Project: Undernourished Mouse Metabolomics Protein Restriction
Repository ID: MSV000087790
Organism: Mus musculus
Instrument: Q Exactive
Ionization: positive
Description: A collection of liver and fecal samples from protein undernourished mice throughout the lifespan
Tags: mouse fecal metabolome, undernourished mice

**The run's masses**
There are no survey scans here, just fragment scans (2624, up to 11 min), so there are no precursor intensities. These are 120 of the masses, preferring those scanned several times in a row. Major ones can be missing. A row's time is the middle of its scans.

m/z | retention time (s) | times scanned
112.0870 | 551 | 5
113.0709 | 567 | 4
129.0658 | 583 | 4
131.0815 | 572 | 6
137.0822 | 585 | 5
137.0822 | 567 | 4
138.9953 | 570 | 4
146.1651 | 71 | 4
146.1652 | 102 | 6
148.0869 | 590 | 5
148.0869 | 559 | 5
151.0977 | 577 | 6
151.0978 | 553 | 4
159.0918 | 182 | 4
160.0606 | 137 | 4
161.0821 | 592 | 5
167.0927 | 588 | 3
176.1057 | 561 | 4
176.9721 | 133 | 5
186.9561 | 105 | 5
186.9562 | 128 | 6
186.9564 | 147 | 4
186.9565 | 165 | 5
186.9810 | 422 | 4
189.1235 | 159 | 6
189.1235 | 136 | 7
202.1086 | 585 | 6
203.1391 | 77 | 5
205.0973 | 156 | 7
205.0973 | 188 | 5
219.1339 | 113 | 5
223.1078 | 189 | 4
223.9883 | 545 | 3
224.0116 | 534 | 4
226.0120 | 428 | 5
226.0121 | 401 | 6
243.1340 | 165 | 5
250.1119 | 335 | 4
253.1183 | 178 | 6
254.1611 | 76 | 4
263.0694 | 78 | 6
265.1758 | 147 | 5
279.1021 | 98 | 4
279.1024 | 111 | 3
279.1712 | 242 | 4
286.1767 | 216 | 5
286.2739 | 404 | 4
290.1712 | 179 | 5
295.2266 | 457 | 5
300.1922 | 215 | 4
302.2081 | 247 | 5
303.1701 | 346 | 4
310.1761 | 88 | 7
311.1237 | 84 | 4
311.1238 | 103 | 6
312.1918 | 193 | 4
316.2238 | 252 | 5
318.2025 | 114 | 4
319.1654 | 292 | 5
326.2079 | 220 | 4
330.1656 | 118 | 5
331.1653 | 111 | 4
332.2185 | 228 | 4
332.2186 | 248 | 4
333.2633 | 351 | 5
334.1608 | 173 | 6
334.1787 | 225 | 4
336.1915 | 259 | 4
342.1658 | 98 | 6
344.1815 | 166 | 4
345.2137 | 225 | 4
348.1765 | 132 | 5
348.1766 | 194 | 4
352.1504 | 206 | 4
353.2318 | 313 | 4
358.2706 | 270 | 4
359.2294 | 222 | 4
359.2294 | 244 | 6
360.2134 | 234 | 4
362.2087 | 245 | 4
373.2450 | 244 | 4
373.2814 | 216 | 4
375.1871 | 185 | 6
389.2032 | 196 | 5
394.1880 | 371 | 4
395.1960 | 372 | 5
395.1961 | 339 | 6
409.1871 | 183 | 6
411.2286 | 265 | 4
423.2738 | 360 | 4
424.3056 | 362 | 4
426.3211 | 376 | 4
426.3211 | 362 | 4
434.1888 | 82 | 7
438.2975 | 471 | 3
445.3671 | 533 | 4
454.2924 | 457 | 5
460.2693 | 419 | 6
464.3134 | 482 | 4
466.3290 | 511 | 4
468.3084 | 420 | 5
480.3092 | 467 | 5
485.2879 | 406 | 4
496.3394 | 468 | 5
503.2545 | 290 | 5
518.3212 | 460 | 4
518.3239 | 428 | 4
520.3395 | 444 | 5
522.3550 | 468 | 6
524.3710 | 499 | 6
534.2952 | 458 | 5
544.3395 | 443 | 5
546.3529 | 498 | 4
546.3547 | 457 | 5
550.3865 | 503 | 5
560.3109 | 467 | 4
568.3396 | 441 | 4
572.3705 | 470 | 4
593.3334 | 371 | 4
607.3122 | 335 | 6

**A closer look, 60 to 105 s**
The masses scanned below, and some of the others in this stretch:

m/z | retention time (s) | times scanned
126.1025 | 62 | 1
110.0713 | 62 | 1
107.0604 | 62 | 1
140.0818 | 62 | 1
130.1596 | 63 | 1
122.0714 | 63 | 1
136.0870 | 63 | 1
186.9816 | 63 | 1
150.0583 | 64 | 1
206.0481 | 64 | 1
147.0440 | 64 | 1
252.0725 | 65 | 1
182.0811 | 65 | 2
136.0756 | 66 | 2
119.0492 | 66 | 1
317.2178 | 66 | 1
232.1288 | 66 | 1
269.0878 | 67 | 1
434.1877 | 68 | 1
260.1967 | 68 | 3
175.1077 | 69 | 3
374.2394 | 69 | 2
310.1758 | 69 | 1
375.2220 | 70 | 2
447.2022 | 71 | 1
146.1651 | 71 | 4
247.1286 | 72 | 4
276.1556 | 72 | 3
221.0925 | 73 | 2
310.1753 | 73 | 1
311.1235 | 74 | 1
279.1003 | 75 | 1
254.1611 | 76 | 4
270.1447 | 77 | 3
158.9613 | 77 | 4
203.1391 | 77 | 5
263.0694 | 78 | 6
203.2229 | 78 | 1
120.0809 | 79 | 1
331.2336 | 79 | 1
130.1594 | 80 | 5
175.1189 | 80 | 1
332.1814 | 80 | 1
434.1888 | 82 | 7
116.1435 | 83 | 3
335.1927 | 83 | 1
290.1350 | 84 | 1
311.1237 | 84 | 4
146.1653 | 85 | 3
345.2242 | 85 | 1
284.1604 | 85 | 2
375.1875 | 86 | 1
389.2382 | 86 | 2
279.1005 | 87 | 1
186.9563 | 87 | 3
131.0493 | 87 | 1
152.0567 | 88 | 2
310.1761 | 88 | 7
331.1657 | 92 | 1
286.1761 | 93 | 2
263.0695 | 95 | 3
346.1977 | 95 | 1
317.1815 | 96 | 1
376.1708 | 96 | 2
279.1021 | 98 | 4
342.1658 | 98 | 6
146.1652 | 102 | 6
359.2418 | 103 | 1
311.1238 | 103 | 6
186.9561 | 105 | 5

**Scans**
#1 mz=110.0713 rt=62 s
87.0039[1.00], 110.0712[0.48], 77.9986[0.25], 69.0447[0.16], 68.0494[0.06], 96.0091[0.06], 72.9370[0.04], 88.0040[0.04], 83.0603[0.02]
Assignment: Ion C5H8N3+, likely [M+H]+ of C5H7N3; structure open. Much of the strong signal is not assigned to this ion.

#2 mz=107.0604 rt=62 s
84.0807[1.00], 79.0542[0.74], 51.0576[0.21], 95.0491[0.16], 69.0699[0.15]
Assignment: Ion C6H7N2+, likely [M+H]+ of C6H6N2; structure open.

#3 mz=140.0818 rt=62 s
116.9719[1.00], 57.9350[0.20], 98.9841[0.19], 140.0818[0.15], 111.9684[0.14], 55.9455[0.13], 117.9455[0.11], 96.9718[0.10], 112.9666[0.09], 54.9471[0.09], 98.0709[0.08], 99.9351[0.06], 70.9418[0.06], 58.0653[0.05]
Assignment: The ion is C6H10N3O+. This scan alone may not settle the call. Much of the strong signal is not assigned to this ion.

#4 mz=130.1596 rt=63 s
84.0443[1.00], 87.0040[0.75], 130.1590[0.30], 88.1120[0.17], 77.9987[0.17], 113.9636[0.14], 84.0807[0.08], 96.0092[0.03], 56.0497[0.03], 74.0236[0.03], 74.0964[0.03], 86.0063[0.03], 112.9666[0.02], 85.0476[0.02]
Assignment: The ion is C8H20N+. Much of the strong signal is not assigned to this ion.

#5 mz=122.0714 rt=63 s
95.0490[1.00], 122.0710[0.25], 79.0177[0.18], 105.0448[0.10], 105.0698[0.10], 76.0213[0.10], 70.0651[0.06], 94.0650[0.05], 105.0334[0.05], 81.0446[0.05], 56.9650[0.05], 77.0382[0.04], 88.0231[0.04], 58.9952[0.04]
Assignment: The ion is C6H8N3+. This scan alone may not settle the call.

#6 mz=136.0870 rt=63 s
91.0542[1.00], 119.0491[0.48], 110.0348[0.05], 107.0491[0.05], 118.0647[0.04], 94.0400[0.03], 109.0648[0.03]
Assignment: The ion is C7H10N3+. This scan alone may not settle the call.

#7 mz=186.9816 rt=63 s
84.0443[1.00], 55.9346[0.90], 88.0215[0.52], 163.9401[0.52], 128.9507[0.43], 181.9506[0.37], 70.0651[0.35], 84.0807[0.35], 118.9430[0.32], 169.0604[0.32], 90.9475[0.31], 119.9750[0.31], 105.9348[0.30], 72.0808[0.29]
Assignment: Reads as inorganic or metal-containing ion. (p = 0.80)

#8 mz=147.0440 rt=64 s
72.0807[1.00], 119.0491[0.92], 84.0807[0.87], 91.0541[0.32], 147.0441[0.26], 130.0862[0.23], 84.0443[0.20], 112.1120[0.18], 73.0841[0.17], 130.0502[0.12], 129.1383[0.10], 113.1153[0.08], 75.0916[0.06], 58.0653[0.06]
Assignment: Neutral losses: CO to 119.0491. Low-mass fragments fit 91.0541 C7H7+, 84.0807 C5H10N+, 84.0443 C4H6NO+, 72.0807 C4H10N+, 58.0653 C3H8N+. No confident formula. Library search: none.

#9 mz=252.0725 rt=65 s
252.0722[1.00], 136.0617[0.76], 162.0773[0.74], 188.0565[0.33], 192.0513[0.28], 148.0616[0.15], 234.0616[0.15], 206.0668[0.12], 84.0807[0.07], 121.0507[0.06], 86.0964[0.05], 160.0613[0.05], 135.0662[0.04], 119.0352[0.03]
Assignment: [M+H]+ of C9H9N5O4, probably 2-(9H-purin-6-ylamino)butanedioic acid, O=C(O)CC(Nc1ncnc2[nH]cnc12)C(=O)O. (p = 0.70). Class: Carboxylic acids and derivatives.
Annotated peaks: 119.0352 C5H3N4+ loss of C4H7NO4; 121.0507 C5H5N4+ loss of C4H5NO4; 135.0662 C6H7N4+ loss of C3H3NO4; 136.0617 C5H6N5+ protonated adenine; 148.0616 C6H6N5+ loss of C3H4O4; 160.0613 C7H6N5+ loss of C2H4O4; 162.0773 C7H8N5+ loss of C2H2O4; 188.0565 C8H6N5O+ loss of CH2O2 + H2O; 192.0513 C7H6N5O2+ loss of C2H4O2; 206.0668 C8H8N5O2+ loss of CH2O2; 234.0616 C9H8N5O3+ loss of H2O; 252.0722 C9H10N5O4+ precursor
Structure candidates for C9H9N5O4 [M+H]+, most likely first: 2-(9H-purin-6-ylamino)butanedioic acid, O=C(O)CC(Nc1ncnc2[nH]cnc12)C(=O)O (0.70); something else (0.30)

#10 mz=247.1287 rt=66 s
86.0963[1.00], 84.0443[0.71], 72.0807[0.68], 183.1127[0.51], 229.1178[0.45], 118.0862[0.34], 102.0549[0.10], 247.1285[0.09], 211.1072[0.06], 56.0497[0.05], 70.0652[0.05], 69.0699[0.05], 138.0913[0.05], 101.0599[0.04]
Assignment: Tentatively H-glu-val-oh, CC(C)C(NC(=O)C(N)CCC(=O)O)C(=O)O or a related isomer (C10H18N2O5, [M+H]+). (p = 0.64). Class: Carboxylic acids and derivatives.
Annotated peaks: 56.0497 C3H6N+ loss of C7H13NO5; 69.0699 C5H9+ loss of C5H10N2O5; 70.0652 C4H8N+ loss of C6H11NO5; 72.0807 C4H10N+ loss of C6H9NO5; 84.0443 C4H6NO+ loss of C6H13NO4; 86.0963 C5H12N+ loss of C5H7NO5; 102.0549 C4H8NO2+ loss of C6H11NO3; 118.0862 C5H12NO2+ loss of C5H7NO3; 138.0913 C8H12NO+ loss of C2H7NO4; 183.1127 C9H15N2O2+ loss of CH2O2 + H2O; 211.1072 C10H15N2O3+ loss of 2 H2O; 229.1178 C10H17N2O4+ loss of H2O; 247.1285 C10H19N2O5+ precursor

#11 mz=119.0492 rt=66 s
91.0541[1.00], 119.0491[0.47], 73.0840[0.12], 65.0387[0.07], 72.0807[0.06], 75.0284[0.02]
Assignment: The ion is C8H7O+. May be an in-source fragment. (p = 0.99).
Annotated peaks: 65.0387 C5H5+ loss of C3H2O; 91.0541 C7H7+ loss of CO; 119.0491 C8H7O+ precursor

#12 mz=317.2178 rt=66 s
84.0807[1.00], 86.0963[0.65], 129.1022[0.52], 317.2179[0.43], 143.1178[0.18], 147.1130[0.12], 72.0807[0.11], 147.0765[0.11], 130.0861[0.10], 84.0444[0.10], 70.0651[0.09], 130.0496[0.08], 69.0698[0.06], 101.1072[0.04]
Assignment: Ion C14H29N4O4+, likely [M+H]+ of C14H28N4O4; structure open. (p = 0.98). Class: Polypeptides.
Annotated peaks: 69.0698 C5H9+; 70.0651 C4H8N+; 72.0807 C4H10N+; 84.0444 C4H6NO+; 84.0807 C5H10N+; 86.0963 C5H12N+; 101.1072 C5H13N2+; 129.1022 C6H13N2O+ loss of C8H16N2O3; 130.0496 C5H8NO3+ loss of C9H21N3O; 130.0861 C6H12NO2+ loss of C8H17N3O2; 143.1178 C7H15N2O+ loss of C7H14N2O3; 147.0765 C5H11N2O3+ loss of C9H18N2O; 147.1130 C6H15N2O2+ loss of C8H14N2O2; 317.2179 C14H29N4O4+ precursor
Structure candidates for C14H28N4O4 [M+H]+, most likely first: leucylglycyllysine, CC(C)CC(N)C(=O)NCC(=O)NC(CCCCN)C(=O)O (0.15); isoleucylglycyllysine, CCC(C)C(N)C(=O)NCC(=O)NC(CCCCN)C(=O)O (0.06); something else (0.79)

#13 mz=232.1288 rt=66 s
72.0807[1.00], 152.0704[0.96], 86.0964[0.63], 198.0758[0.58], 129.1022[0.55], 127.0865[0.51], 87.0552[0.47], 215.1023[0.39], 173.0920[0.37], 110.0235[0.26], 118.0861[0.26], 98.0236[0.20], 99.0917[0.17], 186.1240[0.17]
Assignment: [M+H]+ of C9H17N3O4; probably Asn-Val, CC(C)C(NC(=O)C(N)CC(N)=O)C(=O)O or a near isomer. (p = 0.72). Class: Carboxylic acids and derivatives.
Annotated peaks: 72.0807 C4H10N+ loss of C5H8N2O4; 86.0964 C5H12N+ loss of C4H6N2O4; 87.0552 C3H7N2O+ loss of C6H11NO3; 98.0236 C4H4NO2+ loss of C5H14N2O2; 99.0917 C5H11N2+ loss of C4H7NO4; 110.0235 C5H4NO2+; 118.0861 C5H12NO2+ loss of C4H6N2O2; 127.0865 C6H11N2O+ loss of C3H7NO3; 129.1022 C6H13N2O+ loss of C3H5NO3; 152.0704 C8H10NO2+; 173.0920 C7H13N2O3+ loss of C2H5NO; 186.1240 C8H16N3O2+ loss of CH2O2; 215.1023 C9H15N2O4+ loss of NH3

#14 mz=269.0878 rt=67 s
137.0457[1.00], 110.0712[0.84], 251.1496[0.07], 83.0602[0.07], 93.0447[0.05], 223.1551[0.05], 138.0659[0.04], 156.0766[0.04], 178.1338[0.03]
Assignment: [M+H]+ of C10H12N4O5, probably Inosine, O=c1nc[nH]c2c1ncn2C1OC(CO)C(O)C1O. (p = 0.85). Class: Purine nucleosides.
Annotated peaks: 83.0602 C4H7N2+ loss of C6H6N2O5; 93.0447 C5H5N2+ loss of C5H8N2O5; 110.0712 C5H8N3+ loss of C5H5NO5; 137.0457 C5H5N4O+ loss of C5H8O4
Structure candidates for C10H12N4O5 [M+H]+, most likely first: Inosine, O=c1nc[nH]c2c1ncn2C1OC(CO)C(O)C1O (0.85); Allopurinol riboside, OCC1OC(n2ncc3c(O)ncnc32)C(O)C1O (0.07); something else (0.08)

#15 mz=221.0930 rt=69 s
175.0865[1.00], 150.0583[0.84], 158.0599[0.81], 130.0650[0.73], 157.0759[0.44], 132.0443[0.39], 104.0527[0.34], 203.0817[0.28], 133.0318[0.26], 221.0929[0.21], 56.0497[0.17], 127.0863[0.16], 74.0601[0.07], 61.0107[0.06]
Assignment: Ion C11H13N2O3+, likely [M+H]+ of C11H12N2O3; structure open. This scan alone may not settle the call. (p = 0.76).
Annotated peaks: 56.0497 C3H6N+ loss of C8H7NO3; 74.0601 C3H8NO+ loss of C8H5NO2; 130.0650 C9H8N+ loss of C2H5NO3; 132.0443 C8H6NO+ loss of C3H7NO2; 157.0759 C10H9N2+ loss of CH2O2 + H2O; 158.0599 C10H8NO+ loss of CH5NO2; 175.0865 C10H11N2O+ loss of CH2O2; 203.0817 C11H11N2O2+ loss of H2O; 221.0929 C11H13N2O3+ precursor
Structure candidates for C11H12N2O3 [M+H]+, most likely first: Oxindolylalanine, NC(CC1C(=O)Nc2ccccc21)C(=O)O (0.28); 2-amino-3-(3-hydroxyindol-3-yl)propanoic acid, NC(CC1(O)C=Nc2ccccc21)C(=O)O (0.04); O=CC1CC2(O)c3ccccc3NC2(O)N1 (0.03); something else (0.65)

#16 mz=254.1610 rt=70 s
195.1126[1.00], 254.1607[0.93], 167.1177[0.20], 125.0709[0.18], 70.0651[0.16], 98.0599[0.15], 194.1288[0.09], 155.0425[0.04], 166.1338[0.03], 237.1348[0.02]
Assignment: Tentatively Verpacamide A, NC(N)=NCCCC1NC(=O)C2CCCN2C1=O or a related isomer (C11H19N5O2, [M+H]+). (p = 0.59). Class: Carboxylic acids and derivatives.
Annotated peaks: 70.0651 C4H8N+ loss of C7H12N4O2; 98.0599 C5H8NO+ loss of C6H12N4O; 125.0709 C6H9N2O+ loss of C5H11N3O; 167.1177 C9H15N2O+ loss of C2H5N3O; 194.1288 C10H16N3O+ loss of CH4N2O; 195.1126 C10H15N2O2+ loss of CH5N3; 254.1607 C11H20N5O2+ precursor

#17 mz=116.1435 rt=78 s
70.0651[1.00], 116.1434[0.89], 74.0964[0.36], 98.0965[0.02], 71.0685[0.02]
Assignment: Tentative composition C7H18N+.

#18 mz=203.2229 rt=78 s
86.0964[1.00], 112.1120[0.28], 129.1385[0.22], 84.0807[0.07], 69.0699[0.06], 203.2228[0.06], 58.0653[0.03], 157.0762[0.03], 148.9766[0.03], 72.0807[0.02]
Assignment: [M+H]+ of C10H26N4, probably Spermine, NCCCNCCCCNCCCN. (p = 0.85). Class: Organonitrogen compounds.
Annotated peaks: 69.0699 C5H9+; 84.0807 C5H10N+; 86.0964 C5H12N+ loss of C5H15N3; 129.1385 C7H17N2+ loss of C3H10N2; 203.2228 C10H27N4+ precursor
Structure candidates for C10H26N4 [M+H]+, most likely first: Spermine, NCCCNCCCCNCCCN (0.85); something else (0.15)

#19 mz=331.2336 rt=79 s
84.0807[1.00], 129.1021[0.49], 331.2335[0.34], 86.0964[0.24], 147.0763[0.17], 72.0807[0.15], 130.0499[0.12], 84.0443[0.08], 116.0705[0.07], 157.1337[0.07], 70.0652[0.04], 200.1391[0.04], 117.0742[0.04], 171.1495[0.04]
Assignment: Tentatively Lys-Ala-Leu, CC(C)CC(NC(=O)C(C)NC(=O)C(N)CCCCN)C(=O)O or a related isomer (C15H30N4O4, [M+H]+). (p = 0.52). Class: Polypeptides.
Annotated peaks: 70.0652 C4H8N+; 72.0807 C4H10N+; 84.0443 C4H6NO+; 84.0807 C5H10N+; 86.0964 C5H12N+; 116.0705 C5H10NO2+; 129.1021 C6H13N2O+; 130.0499 C5H8NO3+; 147.0763 C5H11N2O3+ loss of C10H20N2O; 157.1337 C8H17N2O+ loss of C7H14N2O3; 331.2335 C15H31N4O4+ precursor

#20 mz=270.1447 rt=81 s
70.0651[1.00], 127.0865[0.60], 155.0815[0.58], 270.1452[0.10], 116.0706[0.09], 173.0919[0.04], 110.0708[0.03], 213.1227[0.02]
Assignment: [M+H]+ of C12H19N3O4; probably Gly-Pro-Pro, NCC(=O)N1CCCC1C(=O)N1CCCC1C(=O)O or a near isomer. (p = 0.81). Class: Polypeptides.
Annotated peaks: 70.0651 C4H8N+; 116.0706 C5H10NO2+ loss of C7H10N2O2; 127.0865 C6H11N2O+ loss of C6H9NO3; 155.0815 C7H11N2O2+ loss of C5H9NO2; 270.1452 C12H20N3O4+ precursor

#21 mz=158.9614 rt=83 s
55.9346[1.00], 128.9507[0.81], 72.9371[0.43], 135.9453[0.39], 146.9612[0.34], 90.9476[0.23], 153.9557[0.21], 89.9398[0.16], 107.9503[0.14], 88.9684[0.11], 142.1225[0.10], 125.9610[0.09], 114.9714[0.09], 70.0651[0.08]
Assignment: Reads as salt cluster ion. (p = 0.80)

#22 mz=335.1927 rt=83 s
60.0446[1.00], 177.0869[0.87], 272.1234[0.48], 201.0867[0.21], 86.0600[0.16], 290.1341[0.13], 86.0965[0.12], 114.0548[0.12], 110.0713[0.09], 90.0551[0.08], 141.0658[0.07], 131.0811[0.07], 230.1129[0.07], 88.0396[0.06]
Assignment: Ion C13H27N4O6+, likely [M+NH4]+ of C13H23N3O6; structure open. (p = 0.81).
Annotated peaks: 60.0446 C2H6NO+; 86.0600 C4H8NO+; 86.0965 C5H12N+; 88.0396 C3H6NO2+; 90.0551 C3H8NO2+; 110.0713 C5H8N3+; 114.0548 C5H8NO2+; 131.0811 C5H11N2O2+; 141.0658 C6H9N2O2+ loss of C7H18N2O4; 177.0869 C6H13N2O4+ loss of C7H14N2O2; 201.0867 C8H13N2O4+ loss of C5H14N2O2; 230.1129 C9H16N3O4+ loss of C4H11NO2; 272.1234 C11H18N3O5+; 290.1341 C11H20N3O6+ loss of C2H7N

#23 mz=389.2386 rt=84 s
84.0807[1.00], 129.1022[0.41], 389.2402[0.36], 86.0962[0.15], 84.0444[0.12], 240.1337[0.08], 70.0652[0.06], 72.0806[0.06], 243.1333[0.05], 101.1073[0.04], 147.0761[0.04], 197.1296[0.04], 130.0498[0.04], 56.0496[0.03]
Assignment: Ion C17H33N4O6+, likely [M+H]+ of C17H32N4O6; structure open. (p = 0.97).
Annotated peaks: 70.0652 C4H8N+; 72.0806 C4H10N+; 84.0444 C4H6NO+; 84.0807 C5H10N+; 86.0962 C5H12N+; 101.1073 C5H13N2+; 129.1022 C6H13N2O+; 147.0761 C5H11N2O3+; 240.1337 C11H18N3O3+ loss of C6H15NO3; 243.1333 C11H19N2O4+ loss of C6H14N2O2; 389.2402 C17H33N4O6+ precursor
Structure candidates for C17H32N4O6 [M+H]+, most likely first: Lys-Glu-Ile, CCC(C)C(NC(=O)C(CCC(=O)O)NC(=O)C(N)CCCCN)C(=O)O (0.08); Lys-Glu-Leu, CC(C)CC(NC(=O)C(CCC(=O)O)NC(=O)C(N)CCCCN)C(=O)O (0.08); something else (0.84)

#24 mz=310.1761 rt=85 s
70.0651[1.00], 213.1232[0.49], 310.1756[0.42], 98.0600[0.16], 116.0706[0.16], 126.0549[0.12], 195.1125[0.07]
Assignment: [M+H]+ of C15H23N3O4; probably Pro-Pro-Pro, O=C(O)C1CCCN1C(=O)C1CCCN1C(=O)C1CCCN1 or a near isomer. (p = 0.79). Class: Polypeptides.
Annotated peaks: 70.0651 C4H8N+; 98.0600 C5H8NO+; 116.0706 C5H10NO2+ loss of C10H14N2O2; 126.0549 C6H8NO2+ loss of C9H16N2O2; 195.1125 C10H15N2O2+ loss of C5H9NO2; 213.1232 C10H17N2O3+ loss of C5H7NO; 310.1756 C15H24N3O4+ precursor

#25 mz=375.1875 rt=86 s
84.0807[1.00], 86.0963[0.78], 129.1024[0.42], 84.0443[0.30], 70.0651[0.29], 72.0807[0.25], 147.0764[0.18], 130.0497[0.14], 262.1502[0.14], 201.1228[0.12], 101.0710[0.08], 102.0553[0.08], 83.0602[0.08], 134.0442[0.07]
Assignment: Tentatively Leu-Asp-Gln, CC(C)CC(N)C(=O)NC(CC(=O)O)C(=O)NC(CCC(N)=O)C(=O)O or a related isomer (C15H26N4O7, [M+H]+). (p = 0.50).
Annotated peaks: 70.0651 C4H8N+; 72.0807 C4H10N+; 83.0602 C4H7N2+; 84.0443 C4H6NO+; 84.0807 C5H10N+; 86.0963 C5H12N+; 101.0710 C4H9N2O+; 102.0553 C4H8NO2+; 129.1024 C6H13N2O+; 130.0497 C5H8NO3+; 134.0442 C4H8NO4+; 147.0764 C5H11N2O3+; 201.1228 C9H17N2O3+ loss of C6H10N2O4

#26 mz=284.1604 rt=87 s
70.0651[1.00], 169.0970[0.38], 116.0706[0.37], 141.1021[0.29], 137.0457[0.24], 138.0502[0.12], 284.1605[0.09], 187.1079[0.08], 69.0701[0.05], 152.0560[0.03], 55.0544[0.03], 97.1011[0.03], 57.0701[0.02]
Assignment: [M+H]+ of C13H21N3O4; probably Pro-Ala-Pro, CC(NC(=O)C1CCCN1)C(=O)N1CCCC1C(=O)O or a near isomer. (p = 0.72).
Annotated peaks: 69.0701 C5H9+; 70.0651 C4H8N+; 116.0706 C5H10NO2+ loss of C8H12N2O2; 141.1021 C7H13N2O+ loss of C6H9NO3; 169.0970 C8H13N2O2+ loss of C5H9NO2; 187.1079 C8H15N2O3+ loss of C5H7NO; 284.1605 C13H22N3O4+ precursor

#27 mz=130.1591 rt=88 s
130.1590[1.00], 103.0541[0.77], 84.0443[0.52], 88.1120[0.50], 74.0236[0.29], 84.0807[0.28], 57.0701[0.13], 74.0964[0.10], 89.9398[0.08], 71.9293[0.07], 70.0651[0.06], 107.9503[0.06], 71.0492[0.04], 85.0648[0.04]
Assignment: Tentative composition C8H20N+. Much of the strong signal is not assigned to this ion.

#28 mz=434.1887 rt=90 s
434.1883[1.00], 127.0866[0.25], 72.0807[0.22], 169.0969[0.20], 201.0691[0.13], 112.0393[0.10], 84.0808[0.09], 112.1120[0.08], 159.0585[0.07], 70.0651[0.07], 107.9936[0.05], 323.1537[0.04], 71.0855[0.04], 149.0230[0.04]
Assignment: Tentative composition C17H32N5O4S2+. (p = 0.64).
Annotated peaks: 70.0651 C4H8N+; 71.0855 C5H11+; 72.0807 C4H10N+; 84.0808 C5H10N+; 107.9936 C2H6NS2+; 112.0393 C5H6NO2+; 112.1120 C7H14N+; 127.0866 C6H11N2O+; 149.0230 C8H5O3+; 159.0585 C6H11N2OS+; 169.0969 C8H13N2O2+; 323.1537 C15H23N4O2S+; 434.1883 C17H32N5O4S2+ precursor

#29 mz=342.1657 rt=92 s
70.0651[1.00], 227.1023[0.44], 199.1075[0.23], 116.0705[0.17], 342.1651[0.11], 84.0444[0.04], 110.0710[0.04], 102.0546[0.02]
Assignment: [M+H]+ of C15H23N3O6; probably Pro-Glu-Pro, O=C(O)CCC(NC(=O)C1CCCN1)C(=O)N1CCCC1C(=O)O or a near isomer. (p = 0.73). Class: Polypeptides.
Annotated peaks: 70.0651 C4H8N+; 84.0444 C4H6NO+; 116.0705 C5H10NO2+; 199.1075 C9H15N2O3+ loss of C6H9NO3; 227.1023 C10H15N2O4+ loss of C5H9NO2; 342.1651 C15H24N3O6+ precursor

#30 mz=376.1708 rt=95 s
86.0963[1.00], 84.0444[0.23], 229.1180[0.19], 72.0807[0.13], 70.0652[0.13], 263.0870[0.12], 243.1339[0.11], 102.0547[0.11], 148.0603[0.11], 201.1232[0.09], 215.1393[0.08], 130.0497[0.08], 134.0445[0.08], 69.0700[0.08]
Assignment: Tentatively Ile-Glu-Asp, CCC(C)C(N)C(=O)NC(CCC(=O)O)C(=O)NC(CC(=O)O)C(=O)O or a related isomer (C15H25N3O8, [M+H]+). (p = 0.52). Class: Polypeptides.
Annotated peaks: 69.0700 C5H9+; 70.0652 C4H8N+; 72.0807 C4H10N+; 84.0444 C4H6NO+; 86.0963 C5H12N+; 102.0547 C4H8NO2+; 130.0497 C5H8NO3+; 134.0445 C4H8NO4+; 148.0603 C5H10NO4+; 201.1232 C9H17N2O3+ loss of C6H9NO5; 215.1393 C10H19N2O3+ loss of C5H7NO5; 229.1180 C10H17N2O4+ loss of C5H9NO4; 243.1339 C11H19N2O4+ loss of C4H7NO4; 263.0870 C9H15N2O7+ loss of C6H11NO
Structure candidates for C15H25N3O8 [M+H]+, most likely first: Ile-Glu-Asp, CCC(C)C(N)C(=O)NC(CCC(=O)O)C(=O)NC(CC(=O)O)C(=O)O (0.33); Leu-Glu-Asp, CC(C)CC(N)C(=O)NC(CCC(=O)O)C(=O)NC(CC(=O)O)C(=O)O (0.05); something else (0.62)

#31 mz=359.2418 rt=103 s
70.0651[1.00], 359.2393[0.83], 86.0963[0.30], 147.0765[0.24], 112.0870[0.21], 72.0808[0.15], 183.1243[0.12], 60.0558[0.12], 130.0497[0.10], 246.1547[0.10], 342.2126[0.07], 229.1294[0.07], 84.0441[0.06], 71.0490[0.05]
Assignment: Ion C15H31N6O4+, likely [M+H]+ of C15H30N6O4; structure open. (p = 0.94). Class: Polypeptides.
Annotated peaks: 70.0651 C4H8N+; 71.0490 C4H7O+; 72.0808 C4H10N+; 84.0441 C4H6NO+; 86.0963 C5H12N+; 112.0870 C5H10N3+; 130.0497 C5H8NO3+; 147.0765 C5H11N2O3+; 183.1243 C8H15N4O+ loss of C7H16N2O3; 229.1294 C9H17N4O3+ loss of C6H14N2O; 342.2126 C15H28N5O4+ loss of NH3; 359.2393 C15H31N6O4+ precursor

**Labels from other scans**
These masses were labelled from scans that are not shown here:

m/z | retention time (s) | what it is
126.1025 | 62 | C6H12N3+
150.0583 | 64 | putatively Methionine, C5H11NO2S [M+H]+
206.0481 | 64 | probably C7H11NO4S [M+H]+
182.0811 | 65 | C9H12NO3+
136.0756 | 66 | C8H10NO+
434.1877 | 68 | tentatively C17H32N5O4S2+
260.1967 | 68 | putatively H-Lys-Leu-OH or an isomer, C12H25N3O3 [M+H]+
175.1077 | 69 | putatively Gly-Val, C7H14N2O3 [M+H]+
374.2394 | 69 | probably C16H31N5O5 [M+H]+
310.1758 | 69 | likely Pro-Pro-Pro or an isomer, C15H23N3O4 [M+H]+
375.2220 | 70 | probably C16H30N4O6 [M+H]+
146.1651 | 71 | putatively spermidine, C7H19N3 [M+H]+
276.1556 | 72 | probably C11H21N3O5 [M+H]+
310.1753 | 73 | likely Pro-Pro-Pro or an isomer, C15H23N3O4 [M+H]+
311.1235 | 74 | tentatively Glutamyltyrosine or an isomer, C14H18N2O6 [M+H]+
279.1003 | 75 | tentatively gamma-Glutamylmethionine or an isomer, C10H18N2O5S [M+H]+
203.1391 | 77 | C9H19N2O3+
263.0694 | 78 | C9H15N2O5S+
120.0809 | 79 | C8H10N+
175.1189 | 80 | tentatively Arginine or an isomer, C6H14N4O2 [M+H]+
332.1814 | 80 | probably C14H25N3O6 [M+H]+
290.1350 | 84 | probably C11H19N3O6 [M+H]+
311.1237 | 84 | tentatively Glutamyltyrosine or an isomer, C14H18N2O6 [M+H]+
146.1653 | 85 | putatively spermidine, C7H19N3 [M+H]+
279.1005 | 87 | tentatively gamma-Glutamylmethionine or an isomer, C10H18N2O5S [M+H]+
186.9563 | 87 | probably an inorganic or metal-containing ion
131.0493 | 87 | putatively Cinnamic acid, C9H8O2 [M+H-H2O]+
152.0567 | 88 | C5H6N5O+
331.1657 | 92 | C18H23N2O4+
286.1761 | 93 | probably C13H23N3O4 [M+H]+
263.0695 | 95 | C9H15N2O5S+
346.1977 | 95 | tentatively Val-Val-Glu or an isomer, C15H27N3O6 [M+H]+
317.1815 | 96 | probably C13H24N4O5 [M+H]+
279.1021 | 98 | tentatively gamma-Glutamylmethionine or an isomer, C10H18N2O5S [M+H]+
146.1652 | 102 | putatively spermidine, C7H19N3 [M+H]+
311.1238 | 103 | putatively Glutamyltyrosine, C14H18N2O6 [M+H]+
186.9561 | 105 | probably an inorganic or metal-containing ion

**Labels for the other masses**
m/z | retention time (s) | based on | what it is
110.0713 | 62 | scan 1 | probably C5H7N3 [M+H]+ (the spectrum may be mixed)
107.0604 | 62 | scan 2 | probably C6H6N2 [M+H]+
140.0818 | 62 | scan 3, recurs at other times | probably C6H10N3O+ (the spectrum may be mixed) (perhaps background, or a peak's tail)
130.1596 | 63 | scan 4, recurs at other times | probably C8H20N+ (the spectrum may be mixed) (perhaps background, or a peak's tail)
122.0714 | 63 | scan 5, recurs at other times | probably C6H8N3+ (perhaps background, or a peak's tail)
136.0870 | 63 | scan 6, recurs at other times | probably C7H10N3+ (perhaps background, or a peak's tail)
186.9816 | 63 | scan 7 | probably an inorganic or metal-containing ion
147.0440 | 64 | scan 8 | unknown
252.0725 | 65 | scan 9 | likely 2-(9H-purin-6-ylamino)butanedioic acid, C9H9N5O4 [M+H]+
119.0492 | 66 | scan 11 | C8H7O+
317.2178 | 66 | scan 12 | probably C14H28N4O4 [M+H]+
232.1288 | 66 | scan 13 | likely Asn-Val or an isomer, C9H17N3O4 [M+H]+
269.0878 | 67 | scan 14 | likely Inosine, C10H12N4O5 [M+H]+
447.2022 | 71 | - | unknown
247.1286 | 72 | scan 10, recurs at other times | tentatively H-glu-val-oh or an isomer, C10H18N2O5 [M+H]+ (perhaps background, or a peak's tail)
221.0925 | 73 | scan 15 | probably C11H12N2O3 [M+H]+
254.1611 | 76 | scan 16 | tentatively Verpacamide A or an isomer, C11H19N5O2 [M+H]+
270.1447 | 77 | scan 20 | likely Gly-Pro-Pro or an isomer, C12H19N3O4 [M+H]+
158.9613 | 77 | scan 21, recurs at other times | probably a salt cluster ion (perhaps background, or a peak's tail)
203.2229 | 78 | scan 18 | likely Spermine, C10H26N4 [M+H]+
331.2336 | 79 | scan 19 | tentatively Lys-Ala-Leu or an isomer, C15H30N4O4 [M+H]+
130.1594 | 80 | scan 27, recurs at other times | tentatively C8H20N+ (the spectrum may be mixed) (perhaps background, or a peak's tail)
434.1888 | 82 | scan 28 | tentatively C17H32N5O4S2+
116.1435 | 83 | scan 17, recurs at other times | tentatively C7H18N+ (perhaps background, or a peak's tail)
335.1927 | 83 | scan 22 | probably C13H23N3O6 [M+NH4]+
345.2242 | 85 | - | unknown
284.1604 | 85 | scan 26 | likely Pro-Ala-Pro or an isomer, C13H21N3O4 [M+H]+
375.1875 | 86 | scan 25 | tentatively Leu-Asp-Gln or an isomer, C15H26N4O7 [M+H]+
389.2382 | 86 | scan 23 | probably C17H32N4O6 [M+H]+
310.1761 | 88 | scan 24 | likely Pro-Pro-Pro or an isomer, C15H23N3O4 [M+H]+
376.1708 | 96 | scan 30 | tentatively Ile-Glu-Asp or an isomer, C15H25N3O8 [M+H]+
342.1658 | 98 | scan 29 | likely Pro-Glu-Pro or an isomer, C15H23N3O6 [M+H]+
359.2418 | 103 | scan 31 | probably C15H30N6O4 [M+H]+